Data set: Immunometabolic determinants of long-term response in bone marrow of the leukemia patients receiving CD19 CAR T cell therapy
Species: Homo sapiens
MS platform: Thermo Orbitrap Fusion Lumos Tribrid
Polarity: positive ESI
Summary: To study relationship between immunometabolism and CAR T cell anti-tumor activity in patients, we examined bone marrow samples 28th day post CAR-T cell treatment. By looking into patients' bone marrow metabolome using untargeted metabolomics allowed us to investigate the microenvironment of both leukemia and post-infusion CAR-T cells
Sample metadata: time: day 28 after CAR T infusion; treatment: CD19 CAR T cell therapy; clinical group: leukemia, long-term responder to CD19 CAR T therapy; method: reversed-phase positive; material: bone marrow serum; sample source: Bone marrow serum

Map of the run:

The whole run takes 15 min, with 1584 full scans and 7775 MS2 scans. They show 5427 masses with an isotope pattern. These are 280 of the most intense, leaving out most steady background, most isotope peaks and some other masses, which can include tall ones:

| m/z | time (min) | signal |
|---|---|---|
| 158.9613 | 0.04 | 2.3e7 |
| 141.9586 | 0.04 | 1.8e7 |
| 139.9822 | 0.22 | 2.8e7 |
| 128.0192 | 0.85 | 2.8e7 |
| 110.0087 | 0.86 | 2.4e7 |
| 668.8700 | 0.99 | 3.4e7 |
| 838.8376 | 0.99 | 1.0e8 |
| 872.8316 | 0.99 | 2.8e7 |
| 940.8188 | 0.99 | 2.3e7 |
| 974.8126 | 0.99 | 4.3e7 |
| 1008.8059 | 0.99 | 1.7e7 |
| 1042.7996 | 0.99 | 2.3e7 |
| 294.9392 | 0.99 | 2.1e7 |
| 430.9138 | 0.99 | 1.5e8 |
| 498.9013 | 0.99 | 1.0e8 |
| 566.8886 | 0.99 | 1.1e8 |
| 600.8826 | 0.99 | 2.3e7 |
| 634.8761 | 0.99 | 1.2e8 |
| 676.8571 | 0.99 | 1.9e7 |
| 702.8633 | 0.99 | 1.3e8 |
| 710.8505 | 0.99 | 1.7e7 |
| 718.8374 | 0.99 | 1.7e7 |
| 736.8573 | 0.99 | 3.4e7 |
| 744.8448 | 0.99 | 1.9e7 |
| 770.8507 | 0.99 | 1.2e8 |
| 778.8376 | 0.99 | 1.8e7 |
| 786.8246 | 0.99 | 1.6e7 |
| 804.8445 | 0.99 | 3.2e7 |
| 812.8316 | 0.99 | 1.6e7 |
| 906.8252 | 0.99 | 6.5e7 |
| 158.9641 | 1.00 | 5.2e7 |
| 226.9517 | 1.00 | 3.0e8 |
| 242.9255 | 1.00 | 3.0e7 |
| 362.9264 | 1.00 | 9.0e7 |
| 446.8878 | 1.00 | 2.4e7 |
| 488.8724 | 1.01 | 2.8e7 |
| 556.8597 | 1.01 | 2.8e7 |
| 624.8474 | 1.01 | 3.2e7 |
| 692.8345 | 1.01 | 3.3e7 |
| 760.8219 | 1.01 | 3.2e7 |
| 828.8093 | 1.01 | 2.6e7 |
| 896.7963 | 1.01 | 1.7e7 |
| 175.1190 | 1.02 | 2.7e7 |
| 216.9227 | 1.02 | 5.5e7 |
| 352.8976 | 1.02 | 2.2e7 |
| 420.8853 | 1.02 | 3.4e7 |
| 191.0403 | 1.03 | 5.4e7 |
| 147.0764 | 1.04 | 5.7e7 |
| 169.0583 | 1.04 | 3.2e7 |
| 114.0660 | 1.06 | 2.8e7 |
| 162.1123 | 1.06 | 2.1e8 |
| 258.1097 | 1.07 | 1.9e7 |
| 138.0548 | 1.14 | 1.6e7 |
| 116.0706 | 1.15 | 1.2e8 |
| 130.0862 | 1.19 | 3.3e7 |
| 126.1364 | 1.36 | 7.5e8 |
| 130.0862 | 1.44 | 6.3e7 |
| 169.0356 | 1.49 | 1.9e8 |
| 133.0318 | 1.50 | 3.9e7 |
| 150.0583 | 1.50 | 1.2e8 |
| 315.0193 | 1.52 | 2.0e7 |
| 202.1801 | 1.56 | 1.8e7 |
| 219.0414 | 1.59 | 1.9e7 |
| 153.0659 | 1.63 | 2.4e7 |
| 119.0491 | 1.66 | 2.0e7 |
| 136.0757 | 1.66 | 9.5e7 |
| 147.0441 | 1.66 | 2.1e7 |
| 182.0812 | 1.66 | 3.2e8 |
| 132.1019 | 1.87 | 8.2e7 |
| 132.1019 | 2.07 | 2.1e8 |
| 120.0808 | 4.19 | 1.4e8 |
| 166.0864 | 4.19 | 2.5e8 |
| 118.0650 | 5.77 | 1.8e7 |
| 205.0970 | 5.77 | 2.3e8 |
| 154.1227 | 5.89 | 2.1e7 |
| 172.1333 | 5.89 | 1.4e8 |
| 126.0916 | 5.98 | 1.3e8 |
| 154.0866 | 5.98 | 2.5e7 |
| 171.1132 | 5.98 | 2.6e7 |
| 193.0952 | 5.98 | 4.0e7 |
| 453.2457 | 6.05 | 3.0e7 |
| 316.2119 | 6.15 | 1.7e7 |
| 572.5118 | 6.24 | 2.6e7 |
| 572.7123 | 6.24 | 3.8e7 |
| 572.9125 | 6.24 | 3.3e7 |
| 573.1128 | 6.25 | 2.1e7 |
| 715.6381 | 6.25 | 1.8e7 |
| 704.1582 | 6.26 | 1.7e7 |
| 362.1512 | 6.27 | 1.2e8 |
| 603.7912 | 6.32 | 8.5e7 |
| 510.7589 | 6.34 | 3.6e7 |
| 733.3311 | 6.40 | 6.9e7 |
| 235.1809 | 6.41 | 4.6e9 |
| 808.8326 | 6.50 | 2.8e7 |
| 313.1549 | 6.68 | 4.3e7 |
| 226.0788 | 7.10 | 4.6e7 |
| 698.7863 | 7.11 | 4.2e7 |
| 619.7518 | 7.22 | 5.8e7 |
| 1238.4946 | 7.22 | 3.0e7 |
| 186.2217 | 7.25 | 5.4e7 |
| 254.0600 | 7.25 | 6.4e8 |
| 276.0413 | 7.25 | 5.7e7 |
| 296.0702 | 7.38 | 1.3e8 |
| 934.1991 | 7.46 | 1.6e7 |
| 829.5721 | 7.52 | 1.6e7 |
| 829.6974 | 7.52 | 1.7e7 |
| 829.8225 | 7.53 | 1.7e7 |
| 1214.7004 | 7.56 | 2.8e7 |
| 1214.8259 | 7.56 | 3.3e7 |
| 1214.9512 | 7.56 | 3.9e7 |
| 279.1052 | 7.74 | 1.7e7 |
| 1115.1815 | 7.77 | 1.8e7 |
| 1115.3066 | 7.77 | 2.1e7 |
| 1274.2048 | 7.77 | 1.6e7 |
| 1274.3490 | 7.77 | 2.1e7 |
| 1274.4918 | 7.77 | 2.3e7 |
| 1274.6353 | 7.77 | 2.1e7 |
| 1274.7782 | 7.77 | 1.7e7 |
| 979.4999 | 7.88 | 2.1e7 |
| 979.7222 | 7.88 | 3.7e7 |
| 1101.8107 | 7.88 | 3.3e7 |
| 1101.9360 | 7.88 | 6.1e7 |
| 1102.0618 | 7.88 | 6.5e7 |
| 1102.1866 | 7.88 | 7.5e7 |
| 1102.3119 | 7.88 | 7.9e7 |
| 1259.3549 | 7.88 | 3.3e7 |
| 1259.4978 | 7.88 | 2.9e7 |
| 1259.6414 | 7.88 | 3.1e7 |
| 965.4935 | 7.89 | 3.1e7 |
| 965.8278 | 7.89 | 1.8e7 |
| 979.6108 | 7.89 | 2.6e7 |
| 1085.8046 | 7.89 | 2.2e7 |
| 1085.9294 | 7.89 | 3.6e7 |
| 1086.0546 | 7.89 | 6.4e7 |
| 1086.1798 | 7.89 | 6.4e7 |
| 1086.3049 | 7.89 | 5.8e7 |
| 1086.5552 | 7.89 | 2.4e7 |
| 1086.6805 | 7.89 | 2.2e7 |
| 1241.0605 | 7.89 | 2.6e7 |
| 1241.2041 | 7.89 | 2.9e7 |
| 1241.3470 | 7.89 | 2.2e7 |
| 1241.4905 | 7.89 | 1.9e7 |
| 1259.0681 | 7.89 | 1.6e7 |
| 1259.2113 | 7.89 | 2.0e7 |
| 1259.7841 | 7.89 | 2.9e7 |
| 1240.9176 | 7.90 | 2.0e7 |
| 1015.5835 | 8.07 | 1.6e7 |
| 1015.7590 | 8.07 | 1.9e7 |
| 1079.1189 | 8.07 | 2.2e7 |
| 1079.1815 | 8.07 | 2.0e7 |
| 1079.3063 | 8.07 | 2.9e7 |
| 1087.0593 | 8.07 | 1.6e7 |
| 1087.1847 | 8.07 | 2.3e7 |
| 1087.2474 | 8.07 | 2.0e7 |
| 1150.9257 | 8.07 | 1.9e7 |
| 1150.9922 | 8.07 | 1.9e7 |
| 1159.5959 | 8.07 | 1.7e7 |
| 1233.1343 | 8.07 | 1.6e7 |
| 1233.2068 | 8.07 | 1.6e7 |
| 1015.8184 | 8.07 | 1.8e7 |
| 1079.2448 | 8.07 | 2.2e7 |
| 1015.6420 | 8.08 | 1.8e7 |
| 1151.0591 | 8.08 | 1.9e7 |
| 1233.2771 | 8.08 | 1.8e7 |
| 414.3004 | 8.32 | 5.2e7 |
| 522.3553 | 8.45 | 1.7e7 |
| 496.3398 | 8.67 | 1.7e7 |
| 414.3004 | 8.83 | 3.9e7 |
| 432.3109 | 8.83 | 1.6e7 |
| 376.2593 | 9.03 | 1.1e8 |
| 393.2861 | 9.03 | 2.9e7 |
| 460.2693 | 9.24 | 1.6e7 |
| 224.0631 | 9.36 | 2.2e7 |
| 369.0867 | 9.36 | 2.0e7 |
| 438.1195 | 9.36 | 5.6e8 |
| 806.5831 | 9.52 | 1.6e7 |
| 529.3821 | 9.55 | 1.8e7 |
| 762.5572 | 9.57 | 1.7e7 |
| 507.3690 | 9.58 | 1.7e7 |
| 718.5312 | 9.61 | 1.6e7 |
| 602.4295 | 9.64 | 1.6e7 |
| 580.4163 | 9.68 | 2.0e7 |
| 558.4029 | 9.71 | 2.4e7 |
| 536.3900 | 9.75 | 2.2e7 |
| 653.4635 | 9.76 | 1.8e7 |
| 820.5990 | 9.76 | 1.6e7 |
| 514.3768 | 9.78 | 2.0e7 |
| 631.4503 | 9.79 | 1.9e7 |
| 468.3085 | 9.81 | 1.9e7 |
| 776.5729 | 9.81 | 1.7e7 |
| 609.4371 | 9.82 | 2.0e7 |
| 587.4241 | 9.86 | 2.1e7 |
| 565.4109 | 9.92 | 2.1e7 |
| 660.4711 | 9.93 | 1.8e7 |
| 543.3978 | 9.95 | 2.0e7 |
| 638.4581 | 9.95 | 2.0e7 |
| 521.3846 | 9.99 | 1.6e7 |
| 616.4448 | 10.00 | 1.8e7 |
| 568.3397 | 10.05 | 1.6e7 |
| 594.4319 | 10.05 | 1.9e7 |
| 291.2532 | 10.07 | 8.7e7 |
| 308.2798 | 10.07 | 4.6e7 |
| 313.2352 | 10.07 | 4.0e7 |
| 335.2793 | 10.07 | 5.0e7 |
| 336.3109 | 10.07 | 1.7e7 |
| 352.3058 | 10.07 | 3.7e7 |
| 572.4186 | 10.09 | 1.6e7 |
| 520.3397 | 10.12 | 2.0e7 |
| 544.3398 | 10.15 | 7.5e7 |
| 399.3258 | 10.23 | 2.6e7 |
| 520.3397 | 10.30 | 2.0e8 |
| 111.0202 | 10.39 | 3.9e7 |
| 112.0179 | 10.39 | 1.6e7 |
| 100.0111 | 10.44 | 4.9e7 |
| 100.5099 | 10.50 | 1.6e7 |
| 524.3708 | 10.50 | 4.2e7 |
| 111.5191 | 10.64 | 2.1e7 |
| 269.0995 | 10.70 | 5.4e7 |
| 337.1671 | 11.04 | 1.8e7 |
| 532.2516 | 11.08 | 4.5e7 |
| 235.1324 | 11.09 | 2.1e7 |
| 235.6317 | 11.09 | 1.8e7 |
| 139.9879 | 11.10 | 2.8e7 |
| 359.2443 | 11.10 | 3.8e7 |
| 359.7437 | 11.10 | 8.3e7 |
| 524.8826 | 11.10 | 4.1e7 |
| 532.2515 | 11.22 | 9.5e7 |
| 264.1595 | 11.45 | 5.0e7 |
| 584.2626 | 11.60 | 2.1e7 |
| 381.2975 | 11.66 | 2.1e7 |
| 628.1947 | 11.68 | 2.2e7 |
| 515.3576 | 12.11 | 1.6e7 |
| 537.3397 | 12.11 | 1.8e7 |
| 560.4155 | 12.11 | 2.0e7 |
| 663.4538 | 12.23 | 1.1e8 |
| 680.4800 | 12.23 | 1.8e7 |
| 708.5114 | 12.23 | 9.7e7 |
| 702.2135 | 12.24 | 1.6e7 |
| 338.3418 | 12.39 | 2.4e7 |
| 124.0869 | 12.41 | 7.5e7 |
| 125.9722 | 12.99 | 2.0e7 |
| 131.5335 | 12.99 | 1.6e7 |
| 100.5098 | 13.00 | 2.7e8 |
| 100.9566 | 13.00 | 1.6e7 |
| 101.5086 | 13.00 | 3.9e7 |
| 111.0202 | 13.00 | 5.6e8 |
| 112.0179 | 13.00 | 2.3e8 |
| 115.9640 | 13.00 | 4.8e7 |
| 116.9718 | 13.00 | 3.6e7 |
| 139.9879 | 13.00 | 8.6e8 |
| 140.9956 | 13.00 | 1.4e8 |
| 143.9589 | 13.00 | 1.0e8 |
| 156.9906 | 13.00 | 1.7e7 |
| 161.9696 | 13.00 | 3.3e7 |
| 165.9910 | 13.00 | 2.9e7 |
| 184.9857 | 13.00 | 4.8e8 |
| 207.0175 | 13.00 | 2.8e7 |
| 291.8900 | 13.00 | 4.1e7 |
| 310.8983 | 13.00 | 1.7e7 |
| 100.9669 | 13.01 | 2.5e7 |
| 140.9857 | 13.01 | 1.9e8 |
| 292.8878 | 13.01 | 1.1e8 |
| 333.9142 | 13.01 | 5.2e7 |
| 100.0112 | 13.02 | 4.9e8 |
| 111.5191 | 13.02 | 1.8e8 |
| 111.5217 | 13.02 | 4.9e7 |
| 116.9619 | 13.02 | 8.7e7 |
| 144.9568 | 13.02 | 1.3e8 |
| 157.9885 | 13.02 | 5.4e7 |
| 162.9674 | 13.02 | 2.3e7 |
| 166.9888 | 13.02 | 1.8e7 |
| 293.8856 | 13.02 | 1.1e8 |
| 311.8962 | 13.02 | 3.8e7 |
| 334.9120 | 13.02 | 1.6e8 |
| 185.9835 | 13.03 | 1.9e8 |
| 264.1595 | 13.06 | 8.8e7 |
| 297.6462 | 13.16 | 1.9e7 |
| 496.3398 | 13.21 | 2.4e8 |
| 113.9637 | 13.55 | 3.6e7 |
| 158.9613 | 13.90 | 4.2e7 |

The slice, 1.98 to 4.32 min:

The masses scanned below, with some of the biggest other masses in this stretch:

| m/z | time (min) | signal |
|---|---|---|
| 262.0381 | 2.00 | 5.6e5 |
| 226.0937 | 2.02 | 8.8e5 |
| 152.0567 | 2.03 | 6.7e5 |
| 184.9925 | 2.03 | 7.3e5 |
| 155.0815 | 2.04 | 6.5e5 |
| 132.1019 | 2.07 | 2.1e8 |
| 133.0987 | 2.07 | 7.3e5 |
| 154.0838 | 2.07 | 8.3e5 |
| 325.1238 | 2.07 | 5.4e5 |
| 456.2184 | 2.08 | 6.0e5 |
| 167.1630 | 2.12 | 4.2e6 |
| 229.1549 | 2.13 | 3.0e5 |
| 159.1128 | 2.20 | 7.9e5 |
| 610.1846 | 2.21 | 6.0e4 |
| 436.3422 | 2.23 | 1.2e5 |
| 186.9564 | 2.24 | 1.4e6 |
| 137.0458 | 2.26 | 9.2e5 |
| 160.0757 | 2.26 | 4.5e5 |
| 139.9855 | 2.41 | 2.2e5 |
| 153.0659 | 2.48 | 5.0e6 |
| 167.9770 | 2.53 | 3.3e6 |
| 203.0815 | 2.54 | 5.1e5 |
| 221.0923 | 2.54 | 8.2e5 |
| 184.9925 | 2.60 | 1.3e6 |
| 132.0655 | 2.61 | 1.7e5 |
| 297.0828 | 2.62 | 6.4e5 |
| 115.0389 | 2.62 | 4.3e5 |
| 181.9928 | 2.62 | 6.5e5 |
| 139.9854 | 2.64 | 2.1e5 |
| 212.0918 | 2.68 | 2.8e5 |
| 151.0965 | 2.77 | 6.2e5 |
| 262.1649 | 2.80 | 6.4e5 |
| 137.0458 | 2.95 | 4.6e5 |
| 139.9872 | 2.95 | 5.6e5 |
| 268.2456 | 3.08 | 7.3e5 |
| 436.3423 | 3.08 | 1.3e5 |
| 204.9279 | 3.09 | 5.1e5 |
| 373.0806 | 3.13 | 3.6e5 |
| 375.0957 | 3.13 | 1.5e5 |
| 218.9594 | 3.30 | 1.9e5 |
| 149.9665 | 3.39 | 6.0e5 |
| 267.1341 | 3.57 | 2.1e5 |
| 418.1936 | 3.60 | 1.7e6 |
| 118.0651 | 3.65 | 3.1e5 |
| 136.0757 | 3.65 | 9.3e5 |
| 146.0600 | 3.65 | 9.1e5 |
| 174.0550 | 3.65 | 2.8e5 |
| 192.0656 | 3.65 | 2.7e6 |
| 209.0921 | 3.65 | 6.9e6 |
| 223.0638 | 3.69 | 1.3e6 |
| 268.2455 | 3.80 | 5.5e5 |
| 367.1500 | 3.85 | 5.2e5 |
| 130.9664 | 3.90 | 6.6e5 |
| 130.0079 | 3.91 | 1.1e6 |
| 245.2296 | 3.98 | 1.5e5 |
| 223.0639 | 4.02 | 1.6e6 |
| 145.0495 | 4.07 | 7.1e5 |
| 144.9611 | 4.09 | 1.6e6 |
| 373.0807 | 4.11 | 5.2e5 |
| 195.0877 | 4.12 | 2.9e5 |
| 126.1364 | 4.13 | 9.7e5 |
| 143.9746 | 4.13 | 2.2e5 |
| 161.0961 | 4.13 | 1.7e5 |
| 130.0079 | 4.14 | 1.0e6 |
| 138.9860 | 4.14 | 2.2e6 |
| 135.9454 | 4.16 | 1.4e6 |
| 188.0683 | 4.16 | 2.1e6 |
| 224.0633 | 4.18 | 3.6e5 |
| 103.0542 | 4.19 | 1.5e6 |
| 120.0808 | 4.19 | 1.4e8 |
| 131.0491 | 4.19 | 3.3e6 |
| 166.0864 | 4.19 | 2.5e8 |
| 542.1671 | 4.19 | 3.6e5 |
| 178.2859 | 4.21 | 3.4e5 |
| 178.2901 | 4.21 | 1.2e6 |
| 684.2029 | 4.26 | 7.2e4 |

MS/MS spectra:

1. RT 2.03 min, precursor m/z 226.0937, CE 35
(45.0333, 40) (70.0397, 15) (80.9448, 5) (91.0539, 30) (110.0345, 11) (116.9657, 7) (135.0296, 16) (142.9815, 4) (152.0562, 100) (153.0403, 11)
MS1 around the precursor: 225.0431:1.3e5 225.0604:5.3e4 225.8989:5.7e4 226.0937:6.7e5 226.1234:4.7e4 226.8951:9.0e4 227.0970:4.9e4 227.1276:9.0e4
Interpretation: Neutral losses: C3H9NO2 to 135.0296. Peaks explained: 152.0562 C5H6N5O+, 45.0333 C2H5O+. Tentatively Acyclovir, Nc1nc(O)c2ncn(COCCO)c2n1 or a related isomer (C8H11N5O3, [M+H]+). Estimated probability 0.66. Likely class: Imidazopyrimidines.
Possible structures for C8H11N5O3 [M+H]+ (probability): Acyclovir, Nc1nc(O)c2ncn(COCCO)c2n1, p=0.38; 2-amino-7-(2-hydroxyethoxymethyl)-1H-purin-6-one, Nc1nc2ncn(COCCO)c2c(=O)[nH]1, p=0.05; Nc1nc2nn(COCCO)cc2c(=O)[nH]1, p=0.05; 6-amino-7-(2-hydroxyethoxymethyl)-1H-purin-2-one, Nc1[nH]c(=O)nc2ncn(COCCO)c12, p=0.05; 2-amino-9-[2-(hydroxymethoxy)ethyl]-1H-purin-6-one, Nc1nc2c(ncn2CCOCO)c(=O)[nH]1, p=0.04; none of these, p=0.43

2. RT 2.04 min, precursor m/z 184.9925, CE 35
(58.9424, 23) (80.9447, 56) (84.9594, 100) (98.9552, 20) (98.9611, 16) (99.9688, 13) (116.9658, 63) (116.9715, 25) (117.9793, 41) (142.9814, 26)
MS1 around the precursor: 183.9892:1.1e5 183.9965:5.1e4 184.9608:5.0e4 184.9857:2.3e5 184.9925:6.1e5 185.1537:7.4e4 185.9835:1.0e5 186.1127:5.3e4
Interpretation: Likely inorganic or metal-containing ion. Estimated probability 0.80.

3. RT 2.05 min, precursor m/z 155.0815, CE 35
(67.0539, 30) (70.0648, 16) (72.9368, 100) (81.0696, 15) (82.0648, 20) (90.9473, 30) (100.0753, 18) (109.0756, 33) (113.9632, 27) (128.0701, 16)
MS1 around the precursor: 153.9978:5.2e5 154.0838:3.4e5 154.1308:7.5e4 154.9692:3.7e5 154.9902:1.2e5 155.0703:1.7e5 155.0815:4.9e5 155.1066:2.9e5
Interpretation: Neutral losses: CH2O2 to 109.0756. Fragment formulas: 109.0756 C6H9N2+, 100.0753 C5H10NO+, 82.0648 C5H8N+, 67.0539 C5H7+. Best ion formula, uncertain: C7H11N2O2+. Estimated probability 0.84. The spectrum may be mixed.

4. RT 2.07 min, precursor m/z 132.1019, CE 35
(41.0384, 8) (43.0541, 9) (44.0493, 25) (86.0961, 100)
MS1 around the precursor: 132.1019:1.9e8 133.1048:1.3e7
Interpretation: Neutral losses: CH2O2 to 86.0961. Fragments: 86.0961 C5H12N+, 44.0493 C2H6N+, 43.0541 C3H7+, 41.0384 C3H5+. Tentatively Leucine, CC(C)CC(N)C(=O)O or a related isomer (C6H13NO2, [M+H]+). Estimated probability 0.56. Likely class: Carboxylic acids and derivatives.

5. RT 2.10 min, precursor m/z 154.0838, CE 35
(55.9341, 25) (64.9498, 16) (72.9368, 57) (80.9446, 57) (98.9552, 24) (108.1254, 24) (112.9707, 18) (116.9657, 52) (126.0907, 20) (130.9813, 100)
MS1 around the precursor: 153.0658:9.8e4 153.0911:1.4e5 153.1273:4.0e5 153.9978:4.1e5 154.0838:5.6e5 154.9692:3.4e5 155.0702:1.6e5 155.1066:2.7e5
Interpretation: Elutes with scan 4, and the two masses fit one molecule, C6H13NO2, as [M+H]+ there and [M+Na]+ here. The ion is then C6H13NNaO2+.

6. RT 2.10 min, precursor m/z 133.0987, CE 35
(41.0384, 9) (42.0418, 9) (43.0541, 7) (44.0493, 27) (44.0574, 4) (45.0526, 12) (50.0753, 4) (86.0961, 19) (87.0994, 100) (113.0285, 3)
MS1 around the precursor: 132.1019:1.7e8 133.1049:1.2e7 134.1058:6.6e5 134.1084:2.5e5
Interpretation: By mass alone: 86.0961 C5H12N+, 44.0493 C2H6N+, 43.0541 C3H7+, 41.0384 C3H5+. Commonly read as 86.0961 (leucine or isoleucine immonium), though other structures fit. Formula: undetermined. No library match. The spectrum may be mixed.

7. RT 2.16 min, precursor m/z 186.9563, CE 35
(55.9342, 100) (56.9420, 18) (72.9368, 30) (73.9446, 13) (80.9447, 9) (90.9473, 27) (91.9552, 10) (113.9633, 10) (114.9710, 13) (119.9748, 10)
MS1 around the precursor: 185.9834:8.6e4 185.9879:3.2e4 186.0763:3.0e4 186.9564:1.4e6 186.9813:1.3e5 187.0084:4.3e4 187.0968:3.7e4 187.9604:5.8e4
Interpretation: Likely inorganic or metal-containing ion. Estimated probability 0.80.

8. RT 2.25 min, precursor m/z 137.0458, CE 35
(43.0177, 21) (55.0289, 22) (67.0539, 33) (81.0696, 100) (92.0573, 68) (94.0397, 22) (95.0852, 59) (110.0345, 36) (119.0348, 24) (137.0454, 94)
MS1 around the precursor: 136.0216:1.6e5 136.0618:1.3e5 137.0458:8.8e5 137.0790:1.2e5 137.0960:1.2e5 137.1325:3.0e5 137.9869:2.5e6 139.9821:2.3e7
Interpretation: Neutral losses: H2O to 119.0348, HCN to 110.0345, HNCO to 94.0397. Fragment formulas: 119.0348 C5H3N4+, 110.0345 C4H4N3O+, 94.0397 C4H4N3+, 55.0289 C2H3N2+, 43.0177 C2H3O+. Likely Hypoxanthine, Oc1ncnc2nc[nH]c12 (C5H4N4O, [M+H]+). Some main peaks are unassigned, so the spectrum may be mixed.

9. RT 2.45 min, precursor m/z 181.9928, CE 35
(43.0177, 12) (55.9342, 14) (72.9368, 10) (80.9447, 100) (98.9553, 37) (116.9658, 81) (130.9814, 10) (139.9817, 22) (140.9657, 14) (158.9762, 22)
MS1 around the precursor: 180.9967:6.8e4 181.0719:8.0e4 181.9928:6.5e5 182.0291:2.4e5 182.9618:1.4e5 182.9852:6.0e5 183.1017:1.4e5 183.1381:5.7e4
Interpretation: Likely inorganic or metal-containing ion. Estimated probability 0.80.

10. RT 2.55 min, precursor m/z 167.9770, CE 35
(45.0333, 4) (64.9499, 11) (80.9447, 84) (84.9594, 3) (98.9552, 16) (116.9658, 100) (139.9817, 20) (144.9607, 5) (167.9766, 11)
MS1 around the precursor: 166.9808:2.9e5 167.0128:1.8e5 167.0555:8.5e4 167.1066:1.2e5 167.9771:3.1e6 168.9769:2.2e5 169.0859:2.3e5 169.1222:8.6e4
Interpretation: Likely inorganic or metal-containing ion. Estimated probability 0.80.

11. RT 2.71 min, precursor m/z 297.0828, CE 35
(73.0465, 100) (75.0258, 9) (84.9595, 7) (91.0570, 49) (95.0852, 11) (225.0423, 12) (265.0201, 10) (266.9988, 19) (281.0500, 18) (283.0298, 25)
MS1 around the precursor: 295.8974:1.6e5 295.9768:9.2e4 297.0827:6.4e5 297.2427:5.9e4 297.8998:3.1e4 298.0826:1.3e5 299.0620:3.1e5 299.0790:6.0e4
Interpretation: Likely iron adduct ion: FeC10H25O4S+. Estimated probability 0.68.

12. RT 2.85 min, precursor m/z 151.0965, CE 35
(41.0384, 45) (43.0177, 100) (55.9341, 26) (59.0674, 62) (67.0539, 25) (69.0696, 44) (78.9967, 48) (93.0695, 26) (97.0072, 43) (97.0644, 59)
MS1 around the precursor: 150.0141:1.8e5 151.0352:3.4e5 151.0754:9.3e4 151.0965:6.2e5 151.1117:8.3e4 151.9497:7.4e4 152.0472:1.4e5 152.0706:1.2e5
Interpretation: Neutral losses: 3 H2O to 97.0644. Fragments: 97.0644 C6H9O+, 69.0696 C5H9+, 43.0177 C2H3O+, 41.0384 C3H5+. Ion C6H15O4+, likely [M+H]+ of C6H14O4; structure open. Some main peaks are unassigned, so the spectrum may be mixed. The spectrum may be mixed.

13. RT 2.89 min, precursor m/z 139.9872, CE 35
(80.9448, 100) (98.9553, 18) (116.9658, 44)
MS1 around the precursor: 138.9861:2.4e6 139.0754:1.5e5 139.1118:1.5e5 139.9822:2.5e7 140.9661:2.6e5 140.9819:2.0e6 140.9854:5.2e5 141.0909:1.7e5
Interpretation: Likely inorganic or metal-containing ion. Estimated probability 0.80. The spectrum may be mixed.

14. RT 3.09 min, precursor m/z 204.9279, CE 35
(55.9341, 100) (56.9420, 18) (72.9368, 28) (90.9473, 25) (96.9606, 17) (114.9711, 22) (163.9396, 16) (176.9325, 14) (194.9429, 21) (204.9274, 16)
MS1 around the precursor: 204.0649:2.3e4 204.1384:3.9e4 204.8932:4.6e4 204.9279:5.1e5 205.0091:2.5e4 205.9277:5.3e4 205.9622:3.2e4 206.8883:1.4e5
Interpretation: Likely inorganic or metal-containing ion. Estimated probability 0.80.

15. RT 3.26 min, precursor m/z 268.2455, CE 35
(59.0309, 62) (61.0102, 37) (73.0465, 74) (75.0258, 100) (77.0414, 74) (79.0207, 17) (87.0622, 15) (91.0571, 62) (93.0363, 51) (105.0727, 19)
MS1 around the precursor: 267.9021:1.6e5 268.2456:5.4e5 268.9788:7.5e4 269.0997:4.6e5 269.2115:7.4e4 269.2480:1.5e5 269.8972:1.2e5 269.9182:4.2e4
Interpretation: Formula: undetermined. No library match.

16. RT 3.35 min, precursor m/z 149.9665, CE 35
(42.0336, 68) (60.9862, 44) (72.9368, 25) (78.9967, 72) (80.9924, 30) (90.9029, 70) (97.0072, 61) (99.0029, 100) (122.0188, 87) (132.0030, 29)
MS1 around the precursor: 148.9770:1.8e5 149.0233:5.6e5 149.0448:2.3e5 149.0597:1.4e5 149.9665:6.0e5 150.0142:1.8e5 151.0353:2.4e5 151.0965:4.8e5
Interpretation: Formula: undetermined. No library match.

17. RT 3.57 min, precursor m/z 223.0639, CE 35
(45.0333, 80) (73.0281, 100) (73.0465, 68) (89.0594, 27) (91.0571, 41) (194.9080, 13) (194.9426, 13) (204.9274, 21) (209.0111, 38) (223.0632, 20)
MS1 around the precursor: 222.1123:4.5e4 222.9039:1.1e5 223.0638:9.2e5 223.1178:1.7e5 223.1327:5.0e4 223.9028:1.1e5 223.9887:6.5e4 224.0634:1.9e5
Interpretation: By mass alone: 89.0594 C4H9O2+, 73.0281 C3H5O2+, 45.0333 C2H5O+. Commonly read as 89.0594 (polyethylene glycol unit), though other structures fit. Formula: undetermined. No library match.

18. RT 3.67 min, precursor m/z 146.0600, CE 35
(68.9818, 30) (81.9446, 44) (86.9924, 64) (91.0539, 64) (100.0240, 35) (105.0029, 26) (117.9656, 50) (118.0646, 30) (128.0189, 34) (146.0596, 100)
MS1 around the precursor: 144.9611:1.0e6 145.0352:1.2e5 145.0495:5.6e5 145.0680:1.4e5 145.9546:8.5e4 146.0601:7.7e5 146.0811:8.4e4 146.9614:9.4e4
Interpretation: Neutral losses: CO to 118.0646. The ion is C9H8NO+. May be an in-source fragment. Some main peaks are unassigned, so the spectrum may be mixed.

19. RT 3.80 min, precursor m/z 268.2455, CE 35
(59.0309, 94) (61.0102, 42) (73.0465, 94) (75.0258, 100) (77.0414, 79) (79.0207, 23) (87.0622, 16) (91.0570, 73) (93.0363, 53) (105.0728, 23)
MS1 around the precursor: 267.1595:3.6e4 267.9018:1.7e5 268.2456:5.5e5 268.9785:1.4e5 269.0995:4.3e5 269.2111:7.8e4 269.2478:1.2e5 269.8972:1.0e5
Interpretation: Formula: undetermined. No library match.

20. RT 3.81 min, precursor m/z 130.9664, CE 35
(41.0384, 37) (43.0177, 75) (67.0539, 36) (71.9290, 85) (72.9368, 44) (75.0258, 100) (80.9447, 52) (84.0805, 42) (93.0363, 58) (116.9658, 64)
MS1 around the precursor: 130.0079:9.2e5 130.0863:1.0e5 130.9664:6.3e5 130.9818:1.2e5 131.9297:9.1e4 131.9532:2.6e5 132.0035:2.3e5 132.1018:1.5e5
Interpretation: Formula: undetermined. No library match.

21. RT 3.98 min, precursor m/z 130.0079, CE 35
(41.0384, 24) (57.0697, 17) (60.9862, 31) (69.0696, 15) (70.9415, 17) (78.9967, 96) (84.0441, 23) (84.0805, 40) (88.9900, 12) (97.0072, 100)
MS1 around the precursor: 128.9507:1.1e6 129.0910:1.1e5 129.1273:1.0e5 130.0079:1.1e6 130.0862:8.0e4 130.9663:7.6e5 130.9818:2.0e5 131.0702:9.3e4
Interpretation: Formula: undetermined. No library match.

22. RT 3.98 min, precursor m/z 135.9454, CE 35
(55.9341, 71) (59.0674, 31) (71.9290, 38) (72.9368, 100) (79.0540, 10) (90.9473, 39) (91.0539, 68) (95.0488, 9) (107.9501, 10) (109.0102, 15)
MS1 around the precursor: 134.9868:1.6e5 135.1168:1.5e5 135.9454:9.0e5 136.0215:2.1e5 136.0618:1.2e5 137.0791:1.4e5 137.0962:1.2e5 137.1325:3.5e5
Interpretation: Likely iron adduct ion: FeCH4O4+. Estimated probability 0.97.

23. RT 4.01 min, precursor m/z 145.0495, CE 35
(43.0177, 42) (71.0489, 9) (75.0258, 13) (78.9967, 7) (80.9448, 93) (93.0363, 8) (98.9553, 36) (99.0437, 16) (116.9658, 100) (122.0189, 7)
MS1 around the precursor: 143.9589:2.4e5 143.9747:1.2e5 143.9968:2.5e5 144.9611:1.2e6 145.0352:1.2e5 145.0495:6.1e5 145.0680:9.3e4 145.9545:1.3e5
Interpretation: Assigned product ions: 99.0437 C5H7O2+, 71.0489 C4H7O+, 43.0177 C2H3O+. The ion is C6H9O4+. Some main peaks are unassigned, so the spectrum may be mixed. The spectrum may be mixed.

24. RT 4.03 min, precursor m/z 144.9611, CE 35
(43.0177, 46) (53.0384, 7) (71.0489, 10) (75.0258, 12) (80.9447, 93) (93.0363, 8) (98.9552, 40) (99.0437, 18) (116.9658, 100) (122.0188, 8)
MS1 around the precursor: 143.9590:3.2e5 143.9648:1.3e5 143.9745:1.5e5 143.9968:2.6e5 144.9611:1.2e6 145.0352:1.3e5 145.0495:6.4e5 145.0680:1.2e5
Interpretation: Neutral losses: CO to 116.9658, CH2O2 to 98.9552, CH2O2 + H2O to 80.9447. Formula: undetermined. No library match.

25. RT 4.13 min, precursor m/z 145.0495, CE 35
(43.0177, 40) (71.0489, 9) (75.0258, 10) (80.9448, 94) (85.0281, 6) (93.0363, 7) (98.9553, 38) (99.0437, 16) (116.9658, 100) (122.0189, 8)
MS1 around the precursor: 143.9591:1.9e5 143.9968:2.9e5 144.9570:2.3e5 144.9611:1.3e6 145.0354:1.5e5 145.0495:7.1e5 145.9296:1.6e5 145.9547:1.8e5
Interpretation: Peaks explained: 99.0437 C5H7O2+, 71.0489 C4H7O+, 43.0177 C2H3O+. The ion is C6H9O4+. Some main peaks are unassigned, so the spectrum may be mixed. The spectrum may be mixed.

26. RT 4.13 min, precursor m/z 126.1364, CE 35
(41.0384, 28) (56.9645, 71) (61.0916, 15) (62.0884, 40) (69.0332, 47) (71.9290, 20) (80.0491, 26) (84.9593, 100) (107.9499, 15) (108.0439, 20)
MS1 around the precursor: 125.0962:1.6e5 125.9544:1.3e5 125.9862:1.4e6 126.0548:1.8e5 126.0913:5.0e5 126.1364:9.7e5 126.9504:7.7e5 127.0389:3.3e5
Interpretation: Formula: undetermined. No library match. The spectrum may be mixed.

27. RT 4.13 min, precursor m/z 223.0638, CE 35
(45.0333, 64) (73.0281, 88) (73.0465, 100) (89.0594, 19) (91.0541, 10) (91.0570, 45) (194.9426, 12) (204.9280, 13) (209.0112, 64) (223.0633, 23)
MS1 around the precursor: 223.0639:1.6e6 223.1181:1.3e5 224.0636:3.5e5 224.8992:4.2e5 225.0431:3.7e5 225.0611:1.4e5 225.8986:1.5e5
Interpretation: By mass alone: 91.0541 C7H7+, 89.0594 C4H9O2+, 73.0281 C3H5O2+, 45.0333 C2H5O+. Commonly read as 89.0594 (polyethylene glycol unit), though other structures fit. Formula: undetermined. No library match.

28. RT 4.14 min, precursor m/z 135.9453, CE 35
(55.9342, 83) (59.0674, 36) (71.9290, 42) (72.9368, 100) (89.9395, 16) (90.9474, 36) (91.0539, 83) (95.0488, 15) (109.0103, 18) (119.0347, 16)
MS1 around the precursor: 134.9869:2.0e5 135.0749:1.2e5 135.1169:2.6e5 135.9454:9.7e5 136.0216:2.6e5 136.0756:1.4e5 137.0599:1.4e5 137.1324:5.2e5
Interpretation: Likely iron adduct ion: FeCH4O4+. Estimated probability 0.97.

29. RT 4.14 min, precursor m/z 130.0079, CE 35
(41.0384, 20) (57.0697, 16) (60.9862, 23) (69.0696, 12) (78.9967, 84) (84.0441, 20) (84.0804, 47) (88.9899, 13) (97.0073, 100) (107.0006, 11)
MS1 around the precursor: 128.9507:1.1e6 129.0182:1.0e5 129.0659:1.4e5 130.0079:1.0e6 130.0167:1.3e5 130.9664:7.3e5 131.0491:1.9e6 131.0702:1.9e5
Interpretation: Formula: undetermined. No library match.

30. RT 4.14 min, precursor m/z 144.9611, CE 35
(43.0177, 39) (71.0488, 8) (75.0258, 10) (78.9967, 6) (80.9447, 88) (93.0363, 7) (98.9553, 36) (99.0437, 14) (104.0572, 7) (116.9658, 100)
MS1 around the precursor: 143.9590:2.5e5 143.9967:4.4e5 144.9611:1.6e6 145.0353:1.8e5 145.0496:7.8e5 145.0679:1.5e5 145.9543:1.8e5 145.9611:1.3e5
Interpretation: Neutral losses: CO to 116.9658, CH2O2 to 98.9553, CH2O2 + H2O to 80.9447. Formula: undetermined. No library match.

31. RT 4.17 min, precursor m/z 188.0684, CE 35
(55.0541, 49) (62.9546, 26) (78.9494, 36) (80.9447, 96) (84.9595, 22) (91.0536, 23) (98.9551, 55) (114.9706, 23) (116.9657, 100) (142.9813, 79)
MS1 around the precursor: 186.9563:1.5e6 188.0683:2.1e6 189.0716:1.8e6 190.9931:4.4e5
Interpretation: By mass alone: 91.0536 C7H7+, 55.0541 C4H7+. Commonly read as 91.0536 (benzyl or tropylium), though other structures fit. Formula: undetermined. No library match.

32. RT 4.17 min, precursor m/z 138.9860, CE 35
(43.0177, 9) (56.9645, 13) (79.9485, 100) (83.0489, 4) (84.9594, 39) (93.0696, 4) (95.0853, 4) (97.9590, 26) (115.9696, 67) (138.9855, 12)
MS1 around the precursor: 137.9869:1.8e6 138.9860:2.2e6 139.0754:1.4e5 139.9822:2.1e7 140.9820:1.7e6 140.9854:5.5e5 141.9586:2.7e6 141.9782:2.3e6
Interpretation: Likely inorganic or metal-containing ion. Estimated probability 0.80.

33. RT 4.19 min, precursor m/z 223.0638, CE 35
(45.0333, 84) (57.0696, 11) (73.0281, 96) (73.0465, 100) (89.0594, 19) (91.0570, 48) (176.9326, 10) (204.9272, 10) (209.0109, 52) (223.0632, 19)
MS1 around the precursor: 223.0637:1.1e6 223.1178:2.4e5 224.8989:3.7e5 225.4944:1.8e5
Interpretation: By mass alone: 89.0594 C4H9O2+, 73.0281 C3H5O2+, 57.0696 C4H9+, 45.0333 C2H5O+. Commonly read as 89.0594 (polyethylene glycol unit), though other structures fit. Formula: undetermined. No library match.

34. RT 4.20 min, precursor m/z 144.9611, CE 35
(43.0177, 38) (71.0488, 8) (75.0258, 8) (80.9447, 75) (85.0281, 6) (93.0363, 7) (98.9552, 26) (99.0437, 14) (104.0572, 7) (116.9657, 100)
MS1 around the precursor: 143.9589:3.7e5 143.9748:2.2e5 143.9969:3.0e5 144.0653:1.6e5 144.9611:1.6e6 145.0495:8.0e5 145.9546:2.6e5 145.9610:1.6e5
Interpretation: Neutral losses: CO to 116.9657, CH2O2 to 98.9552, CH2O2 + H2O to 80.9447. Formula: undetermined. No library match.

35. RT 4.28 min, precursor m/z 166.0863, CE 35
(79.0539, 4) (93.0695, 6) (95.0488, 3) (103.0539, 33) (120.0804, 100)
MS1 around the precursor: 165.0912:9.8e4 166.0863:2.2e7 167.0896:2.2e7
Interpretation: The precursor loses CH2O2 (formic acid (or H2O + CO)) to 120.0804. Marker ions: 120.0804 phenylalanine immonium. Neutral formula C9H11NO2 ([M+H]+); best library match Phenylalanine, SMILES NC(Cc1ccccc1)C(=O)O. Compound class: Carboxylic acids and derivatives.

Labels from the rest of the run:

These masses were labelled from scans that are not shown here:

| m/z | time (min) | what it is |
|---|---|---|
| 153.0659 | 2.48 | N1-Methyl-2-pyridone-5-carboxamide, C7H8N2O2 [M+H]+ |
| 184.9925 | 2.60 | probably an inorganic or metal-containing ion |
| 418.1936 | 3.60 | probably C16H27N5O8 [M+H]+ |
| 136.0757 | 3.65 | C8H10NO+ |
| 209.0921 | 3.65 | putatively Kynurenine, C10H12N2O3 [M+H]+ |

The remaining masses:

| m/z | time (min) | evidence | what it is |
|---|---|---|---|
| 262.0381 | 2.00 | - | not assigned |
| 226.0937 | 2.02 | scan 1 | tentatively Acyclovir or an isomer, C8H11N5O3 [M+H]+ |
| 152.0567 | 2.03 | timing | probably an in-source fragment of the molecule that gives 226.0937 (tentatively Acyclovir or an isomer) |
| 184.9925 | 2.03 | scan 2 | probably an inorganic or metal-containing ion |
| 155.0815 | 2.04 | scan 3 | tentatively C7H11N2O2+ (the spectrum may be mixed) |
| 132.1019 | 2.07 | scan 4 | tentatively Leucine or an isomer, C6H13NO2 [M+H]+ |
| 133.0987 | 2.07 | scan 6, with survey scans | probably an isotope peak of 132.1019 |
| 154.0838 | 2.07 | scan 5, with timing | probably [M+Na]+ of the molecule that gives 132.1019 (tentatively Leucine or an isomer) |
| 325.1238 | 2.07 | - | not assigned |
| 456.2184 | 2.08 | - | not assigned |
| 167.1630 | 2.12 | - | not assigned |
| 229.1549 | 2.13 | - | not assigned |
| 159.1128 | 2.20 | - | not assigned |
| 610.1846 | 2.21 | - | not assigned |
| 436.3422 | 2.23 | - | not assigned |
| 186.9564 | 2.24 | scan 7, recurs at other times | probably an inorganic or metal-containing ion (perhaps background, or a peak's tail) |
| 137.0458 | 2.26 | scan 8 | likely Hypoxanthine, C5H4N4O [M+H]+ (the spectrum may be mixed) |
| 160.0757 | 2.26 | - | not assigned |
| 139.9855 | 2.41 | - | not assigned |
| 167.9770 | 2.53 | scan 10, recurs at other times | probably an inorganic or metal-containing ion (perhaps background, or a peak's tail) |
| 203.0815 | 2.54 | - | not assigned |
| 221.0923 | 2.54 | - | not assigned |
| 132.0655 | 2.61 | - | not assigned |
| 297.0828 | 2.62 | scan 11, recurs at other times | probably an iron adduct ion (perhaps background, or a peak's tail) |
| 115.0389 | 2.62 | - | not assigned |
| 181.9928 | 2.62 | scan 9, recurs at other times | probably an inorganic or metal-containing ion (perhaps background, or a peak's tail) |
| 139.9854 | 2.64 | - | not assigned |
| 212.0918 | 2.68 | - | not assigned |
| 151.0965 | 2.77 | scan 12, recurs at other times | probably C6H14O4 [M+H]+ (the spectrum may be mixed) (perhaps background, or a peak's tail) |
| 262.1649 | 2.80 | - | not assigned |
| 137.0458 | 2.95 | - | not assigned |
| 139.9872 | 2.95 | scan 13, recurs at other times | probably an inorganic or metal-containing ion (perhaps background, or a peak's tail) |
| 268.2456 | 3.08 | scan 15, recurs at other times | not assigned (perhaps background, or a peak's tail) |
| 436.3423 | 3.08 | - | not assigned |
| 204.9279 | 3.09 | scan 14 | probably an inorganic or metal-containing ion |
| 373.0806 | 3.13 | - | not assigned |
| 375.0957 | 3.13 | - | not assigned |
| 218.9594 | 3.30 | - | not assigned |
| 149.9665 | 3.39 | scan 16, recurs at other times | not assigned (perhaps background, or a peak's tail) |
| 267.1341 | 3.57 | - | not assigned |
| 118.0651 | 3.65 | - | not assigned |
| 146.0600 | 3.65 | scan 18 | probably C9H8NO+ (the spectrum may be mixed) |
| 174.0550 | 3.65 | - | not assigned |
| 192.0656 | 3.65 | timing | probably [M+H-NH3]+ of the molecule that gives 209.0921 (putatively Kynurenine) |
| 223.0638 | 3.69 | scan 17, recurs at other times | not assigned (perhaps background, or a peak's tail) |
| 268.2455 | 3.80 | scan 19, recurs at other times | not assigned (perhaps background, or a peak's tail) |
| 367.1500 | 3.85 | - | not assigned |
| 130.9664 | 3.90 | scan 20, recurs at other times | not assigned (perhaps background, or a peak's tail) |
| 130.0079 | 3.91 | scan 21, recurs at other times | not assigned (perhaps background, or a peak's tail) |
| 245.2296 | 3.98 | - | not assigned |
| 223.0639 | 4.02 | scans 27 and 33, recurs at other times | not assigned (perhaps background, or a peak's tail) |
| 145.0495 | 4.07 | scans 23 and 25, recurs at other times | probably C6H9O4+ (the spectrum may be mixed) (perhaps background, or a peak's tail) |
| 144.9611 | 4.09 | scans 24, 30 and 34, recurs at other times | not assigned (perhaps background, or a peak's tail) |
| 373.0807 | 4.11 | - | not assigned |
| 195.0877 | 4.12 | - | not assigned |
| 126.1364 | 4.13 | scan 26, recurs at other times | not assigned (perhaps background, or a peak's tail) |
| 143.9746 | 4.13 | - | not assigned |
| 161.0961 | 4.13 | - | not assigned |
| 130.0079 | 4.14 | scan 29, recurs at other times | not assigned (perhaps background, or a peak's tail) |
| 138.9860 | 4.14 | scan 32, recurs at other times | probably an inorganic or metal-containing ion (perhaps background, or a peak's tail) |
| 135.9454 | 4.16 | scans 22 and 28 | probably an iron adduct ion |
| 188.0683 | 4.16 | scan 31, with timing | probably [M+Na]+ of the molecule that gives 166.0864 (putatively Phenylalanine) |
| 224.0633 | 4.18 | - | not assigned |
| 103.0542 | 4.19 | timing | probably an in-source fragment of the molecule that gives 166.0864 (putatively Phenylalanine) |
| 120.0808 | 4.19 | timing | probably an in-source fragment of the molecule that gives 166.0864 (putatively Phenylalanine) |
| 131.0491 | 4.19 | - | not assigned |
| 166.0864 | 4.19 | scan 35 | putatively Phenylalanine, C9H11NO2 [M+H]+ |
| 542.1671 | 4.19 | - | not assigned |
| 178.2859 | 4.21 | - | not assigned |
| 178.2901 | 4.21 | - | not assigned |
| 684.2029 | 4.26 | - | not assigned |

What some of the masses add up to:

- At 2.02 min, 2 masses probably come from one molecule, tentatively Acyclovir or an isomer (C8H11N5O3): 226.0937 [M+H]+ and 152.0567 fragment.
- At 2.07 min, 2 masses probably come from one molecule, tentatively Leucine or an isomer (C6H13NO2): 132.1019 [M+H]+ and 154.0838 [M+Na]+.
- At 3.65 min, 2 masses probably come from one molecule, putatively Kynurenine (C10H12N2O3): 209.0921 [M+H]+ and 192.0656 [M+H-NH3]+.
- At 4.19 min, 4 masses probably come from one molecule, putatively Phenylalanine (C9H11NO2): 166.0864 [M+H]+, 188.0683 [M+Na]+, 103.0542 fragment and 120.0808 fragment.